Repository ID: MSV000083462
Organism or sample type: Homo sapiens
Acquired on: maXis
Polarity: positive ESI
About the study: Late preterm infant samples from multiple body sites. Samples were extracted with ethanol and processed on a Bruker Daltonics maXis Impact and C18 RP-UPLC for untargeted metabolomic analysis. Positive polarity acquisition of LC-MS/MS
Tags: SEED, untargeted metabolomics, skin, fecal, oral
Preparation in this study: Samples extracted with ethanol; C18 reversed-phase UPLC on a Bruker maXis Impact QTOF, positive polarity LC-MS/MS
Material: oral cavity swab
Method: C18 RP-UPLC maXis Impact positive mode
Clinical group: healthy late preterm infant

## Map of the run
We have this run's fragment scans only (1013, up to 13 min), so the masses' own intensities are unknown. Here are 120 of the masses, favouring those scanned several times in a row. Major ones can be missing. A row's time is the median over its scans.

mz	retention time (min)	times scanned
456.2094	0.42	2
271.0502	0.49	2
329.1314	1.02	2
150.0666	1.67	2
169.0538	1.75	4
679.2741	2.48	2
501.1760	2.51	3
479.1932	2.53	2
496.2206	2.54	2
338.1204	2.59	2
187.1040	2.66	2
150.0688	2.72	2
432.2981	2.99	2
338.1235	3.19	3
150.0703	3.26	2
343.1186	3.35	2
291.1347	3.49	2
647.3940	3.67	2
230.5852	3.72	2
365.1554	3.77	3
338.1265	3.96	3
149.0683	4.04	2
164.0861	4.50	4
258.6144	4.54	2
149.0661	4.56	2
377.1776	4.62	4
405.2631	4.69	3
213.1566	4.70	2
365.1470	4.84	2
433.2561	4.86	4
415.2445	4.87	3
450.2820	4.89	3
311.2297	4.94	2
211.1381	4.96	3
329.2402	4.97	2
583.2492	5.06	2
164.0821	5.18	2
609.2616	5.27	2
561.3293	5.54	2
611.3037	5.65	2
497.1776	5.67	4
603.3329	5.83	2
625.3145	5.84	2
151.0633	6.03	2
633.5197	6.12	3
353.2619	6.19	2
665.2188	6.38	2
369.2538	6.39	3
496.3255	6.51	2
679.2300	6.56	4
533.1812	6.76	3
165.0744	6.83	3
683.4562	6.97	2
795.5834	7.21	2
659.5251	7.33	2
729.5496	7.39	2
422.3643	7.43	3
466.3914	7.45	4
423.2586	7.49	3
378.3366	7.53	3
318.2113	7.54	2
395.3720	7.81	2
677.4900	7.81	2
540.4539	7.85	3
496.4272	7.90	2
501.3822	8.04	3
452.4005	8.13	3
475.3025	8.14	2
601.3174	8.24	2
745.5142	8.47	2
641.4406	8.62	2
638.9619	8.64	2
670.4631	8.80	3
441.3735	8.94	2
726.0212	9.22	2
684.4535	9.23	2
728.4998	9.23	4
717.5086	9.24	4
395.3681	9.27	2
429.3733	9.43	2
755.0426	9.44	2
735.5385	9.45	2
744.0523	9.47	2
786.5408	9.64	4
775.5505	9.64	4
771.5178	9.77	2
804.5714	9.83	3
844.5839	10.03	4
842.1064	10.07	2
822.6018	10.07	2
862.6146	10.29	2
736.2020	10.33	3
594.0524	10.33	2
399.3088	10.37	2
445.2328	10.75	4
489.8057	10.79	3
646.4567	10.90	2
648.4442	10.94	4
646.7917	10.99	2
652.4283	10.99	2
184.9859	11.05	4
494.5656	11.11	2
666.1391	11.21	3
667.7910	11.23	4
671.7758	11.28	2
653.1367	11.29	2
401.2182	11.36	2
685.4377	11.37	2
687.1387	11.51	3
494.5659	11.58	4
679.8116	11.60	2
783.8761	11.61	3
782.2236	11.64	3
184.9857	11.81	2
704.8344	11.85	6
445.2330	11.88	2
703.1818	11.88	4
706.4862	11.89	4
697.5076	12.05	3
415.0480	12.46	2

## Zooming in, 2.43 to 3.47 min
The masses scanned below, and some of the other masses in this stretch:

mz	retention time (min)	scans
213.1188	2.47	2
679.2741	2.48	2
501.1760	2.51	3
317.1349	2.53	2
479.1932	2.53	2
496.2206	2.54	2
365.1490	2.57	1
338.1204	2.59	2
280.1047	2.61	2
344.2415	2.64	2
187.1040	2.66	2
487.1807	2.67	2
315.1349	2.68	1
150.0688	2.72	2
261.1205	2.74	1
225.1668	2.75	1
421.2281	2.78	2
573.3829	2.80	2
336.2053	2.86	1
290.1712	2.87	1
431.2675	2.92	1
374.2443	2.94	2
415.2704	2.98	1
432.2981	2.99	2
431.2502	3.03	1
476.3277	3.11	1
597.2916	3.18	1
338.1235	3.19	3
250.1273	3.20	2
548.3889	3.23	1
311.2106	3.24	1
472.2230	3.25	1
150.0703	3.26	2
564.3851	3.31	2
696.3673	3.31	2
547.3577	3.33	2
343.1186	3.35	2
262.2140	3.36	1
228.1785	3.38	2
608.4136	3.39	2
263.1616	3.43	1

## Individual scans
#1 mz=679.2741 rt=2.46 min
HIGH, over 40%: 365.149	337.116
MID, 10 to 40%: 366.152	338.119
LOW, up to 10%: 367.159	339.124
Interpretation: Formula candidates: C37H43O12+ 0.17. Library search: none.

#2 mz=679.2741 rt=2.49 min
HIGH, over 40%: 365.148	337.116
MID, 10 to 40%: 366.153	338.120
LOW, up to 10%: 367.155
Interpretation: Formula candidates: C37H43O12+ 0.13. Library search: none.

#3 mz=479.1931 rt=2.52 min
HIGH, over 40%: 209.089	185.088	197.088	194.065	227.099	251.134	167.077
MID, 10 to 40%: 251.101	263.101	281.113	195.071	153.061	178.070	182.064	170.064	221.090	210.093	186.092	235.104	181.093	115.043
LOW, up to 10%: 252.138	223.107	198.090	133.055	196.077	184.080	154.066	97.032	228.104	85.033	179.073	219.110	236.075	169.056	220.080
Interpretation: Formula candidates: C25H27N4O6+ 0.08. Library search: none.

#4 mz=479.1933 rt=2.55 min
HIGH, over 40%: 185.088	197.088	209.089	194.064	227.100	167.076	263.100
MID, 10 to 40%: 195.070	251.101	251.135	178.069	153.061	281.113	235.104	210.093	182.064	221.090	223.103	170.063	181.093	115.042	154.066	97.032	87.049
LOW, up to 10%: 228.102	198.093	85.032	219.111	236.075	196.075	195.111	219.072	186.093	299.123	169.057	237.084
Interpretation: Formula candidates: C25H27N4O6+ 0.10. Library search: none.

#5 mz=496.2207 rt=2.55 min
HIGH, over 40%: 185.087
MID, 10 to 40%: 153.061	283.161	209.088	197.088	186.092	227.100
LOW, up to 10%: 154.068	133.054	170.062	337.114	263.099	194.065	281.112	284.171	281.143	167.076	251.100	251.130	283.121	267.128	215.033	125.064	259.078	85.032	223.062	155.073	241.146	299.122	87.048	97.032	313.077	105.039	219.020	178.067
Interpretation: Formula candidates: C21H38NO10S+ 0.17. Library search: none.

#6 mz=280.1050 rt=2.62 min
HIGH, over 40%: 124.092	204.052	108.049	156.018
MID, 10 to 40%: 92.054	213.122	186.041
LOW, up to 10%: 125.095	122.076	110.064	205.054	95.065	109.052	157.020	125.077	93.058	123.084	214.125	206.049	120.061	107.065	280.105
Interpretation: Formula candidates: C14H13F3N3+ 0.28. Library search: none.

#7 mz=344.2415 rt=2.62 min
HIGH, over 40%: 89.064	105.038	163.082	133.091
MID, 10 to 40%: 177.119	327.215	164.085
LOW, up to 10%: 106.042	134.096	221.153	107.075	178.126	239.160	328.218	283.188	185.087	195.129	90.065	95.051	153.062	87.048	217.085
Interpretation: Best ion formula, uncertain: C18H34NO5+. The call may need more than this one scan. Some main peaks are unassigned, so the spectrum may be mixed.

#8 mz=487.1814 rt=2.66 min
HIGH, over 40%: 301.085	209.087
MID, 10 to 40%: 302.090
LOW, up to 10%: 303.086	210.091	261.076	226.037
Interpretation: Best ion formula, uncertain: C22H31O12+. This ion alone may not settle the call. Some main peaks are unassigned, so the spectrum may be mixed.

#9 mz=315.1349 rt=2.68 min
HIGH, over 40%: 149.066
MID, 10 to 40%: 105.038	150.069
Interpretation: Best ion formula, uncertain: C16H24ClO4+. This ion alone may not settle the call. Some main peaks are unassigned, so the spectrum may be mixed.

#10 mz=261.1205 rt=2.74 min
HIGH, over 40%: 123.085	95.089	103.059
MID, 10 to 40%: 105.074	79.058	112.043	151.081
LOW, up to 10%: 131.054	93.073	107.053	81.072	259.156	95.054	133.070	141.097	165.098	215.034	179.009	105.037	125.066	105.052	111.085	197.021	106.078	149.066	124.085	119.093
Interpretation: Best ion formula, uncertain: C14H17N2O3+. The call may need more than this one scan. Some main peaks are unassigned, so the spectrum may be mixed.

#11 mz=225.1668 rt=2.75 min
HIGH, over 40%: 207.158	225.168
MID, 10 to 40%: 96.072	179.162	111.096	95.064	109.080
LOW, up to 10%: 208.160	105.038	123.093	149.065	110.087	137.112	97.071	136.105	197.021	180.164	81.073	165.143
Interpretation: Losses from the precursor: H2O to 207.158, CH2O2 to 179.162. Formula: undetermined. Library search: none.

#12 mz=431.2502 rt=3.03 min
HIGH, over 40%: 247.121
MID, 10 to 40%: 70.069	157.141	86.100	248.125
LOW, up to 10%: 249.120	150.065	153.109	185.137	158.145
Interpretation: The ion is C19H35N4O7+. A better scan would help confirm this. Some main peaks are unassigned, so the spectrum may be mixed.

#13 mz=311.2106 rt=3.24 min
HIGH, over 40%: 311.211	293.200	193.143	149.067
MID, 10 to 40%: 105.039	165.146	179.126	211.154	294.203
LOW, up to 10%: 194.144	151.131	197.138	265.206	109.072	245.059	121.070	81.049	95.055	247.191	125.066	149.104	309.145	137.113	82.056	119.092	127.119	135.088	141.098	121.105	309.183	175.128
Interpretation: Losses from the precursor: H2O to 293.200. Formula candidates: C15H27N4O3+ 0.51. Top candidate: [M+H]+ of C15H26N4O3. Under C15H27N4O3+: assigned ions: 293.200 C15H25N4O2+, 265.206 C14H25N4O+, 211.154 C10H19N4O+, 197.138 C9H17N4O+. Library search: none.

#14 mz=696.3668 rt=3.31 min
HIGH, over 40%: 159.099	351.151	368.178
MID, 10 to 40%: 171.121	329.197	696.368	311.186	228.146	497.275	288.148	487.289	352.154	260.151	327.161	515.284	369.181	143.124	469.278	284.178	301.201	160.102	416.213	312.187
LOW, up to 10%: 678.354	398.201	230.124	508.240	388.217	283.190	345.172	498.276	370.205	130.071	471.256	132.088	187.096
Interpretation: Formula: undetermined. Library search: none.

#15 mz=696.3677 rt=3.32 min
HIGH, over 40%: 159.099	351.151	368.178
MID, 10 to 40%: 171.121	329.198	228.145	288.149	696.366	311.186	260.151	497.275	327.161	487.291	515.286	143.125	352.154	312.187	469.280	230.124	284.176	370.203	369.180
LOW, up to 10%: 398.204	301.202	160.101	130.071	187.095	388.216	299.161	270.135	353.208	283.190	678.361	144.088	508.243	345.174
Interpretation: Formula: undetermined. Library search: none.

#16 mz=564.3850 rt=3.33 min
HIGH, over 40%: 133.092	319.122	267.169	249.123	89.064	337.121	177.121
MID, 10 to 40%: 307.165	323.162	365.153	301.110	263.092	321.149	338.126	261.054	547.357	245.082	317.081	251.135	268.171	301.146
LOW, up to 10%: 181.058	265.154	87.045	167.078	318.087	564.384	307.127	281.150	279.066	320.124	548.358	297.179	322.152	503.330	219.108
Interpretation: Losses from the precursor: NH3 to 547.357. By mass alone: 87.045 C4H7O2+. Formula: undetermined. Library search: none.

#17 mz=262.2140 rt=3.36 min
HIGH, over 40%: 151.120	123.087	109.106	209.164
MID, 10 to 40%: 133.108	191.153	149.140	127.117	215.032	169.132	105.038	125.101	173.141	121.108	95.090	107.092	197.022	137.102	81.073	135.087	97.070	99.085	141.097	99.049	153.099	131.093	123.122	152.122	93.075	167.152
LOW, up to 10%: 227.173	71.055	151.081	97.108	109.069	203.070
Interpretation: Formula: undetermined. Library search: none.

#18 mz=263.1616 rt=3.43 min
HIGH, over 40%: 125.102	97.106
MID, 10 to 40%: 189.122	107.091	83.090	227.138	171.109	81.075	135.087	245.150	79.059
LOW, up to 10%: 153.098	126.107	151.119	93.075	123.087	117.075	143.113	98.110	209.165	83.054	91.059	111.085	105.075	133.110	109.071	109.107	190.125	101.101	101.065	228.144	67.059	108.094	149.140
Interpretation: Best ion formula, uncertain: C16H23O3+. The call may need more than this one scan. Some main peaks are unassigned, so the spectrum may be mixed.

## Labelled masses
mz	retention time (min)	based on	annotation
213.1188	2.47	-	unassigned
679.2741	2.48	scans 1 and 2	unassigned
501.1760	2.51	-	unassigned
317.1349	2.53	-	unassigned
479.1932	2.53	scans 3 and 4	unassigned
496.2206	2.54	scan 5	unassigned
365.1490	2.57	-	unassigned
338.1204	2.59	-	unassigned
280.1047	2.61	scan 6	unassigned
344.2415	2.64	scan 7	tentatively C18H34NO5+ (the spectrum may be mixed), in a PEG-type series, so probably a contaminant
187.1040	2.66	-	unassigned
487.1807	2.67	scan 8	tentatively C22H31O12+ (the spectrum may be mixed)
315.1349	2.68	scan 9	tentatively C16H24ClO4+ (the spectrum may be mixed)
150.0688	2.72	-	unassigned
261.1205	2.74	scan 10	tentatively C14H17N2O3+ (the spectrum may be mixed)
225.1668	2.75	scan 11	unassigned
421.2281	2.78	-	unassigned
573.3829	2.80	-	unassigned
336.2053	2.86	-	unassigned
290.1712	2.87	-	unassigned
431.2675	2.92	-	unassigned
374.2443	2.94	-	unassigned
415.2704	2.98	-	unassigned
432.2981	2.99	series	likely an ethoxylated polymer, in a series 44.026 Da apart in neutral mass
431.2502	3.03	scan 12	probably C19H35N4O7+ (the spectrum may be mixed)
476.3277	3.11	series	likely an ethoxylated polymer, in a series 44.026 Da apart in neutral mass
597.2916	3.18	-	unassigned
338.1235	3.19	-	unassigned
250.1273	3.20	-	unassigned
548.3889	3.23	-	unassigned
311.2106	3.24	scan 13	unassigned
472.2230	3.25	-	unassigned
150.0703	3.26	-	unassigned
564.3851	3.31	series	likely an ethoxylated polymer, in a series 44.026 Da apart in neutral mass
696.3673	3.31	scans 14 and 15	unassigned
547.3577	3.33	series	likely an ethoxylated polymer, in a series 44.026 Da apart in neutral mass
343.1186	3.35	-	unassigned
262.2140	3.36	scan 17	unassigned
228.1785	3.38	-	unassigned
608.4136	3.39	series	likely an ethoxylated polymer, in a series 44.026 Da apart in neutral mass
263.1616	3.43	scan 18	tentatively C16H23O3+ (the spectrum may be mixed)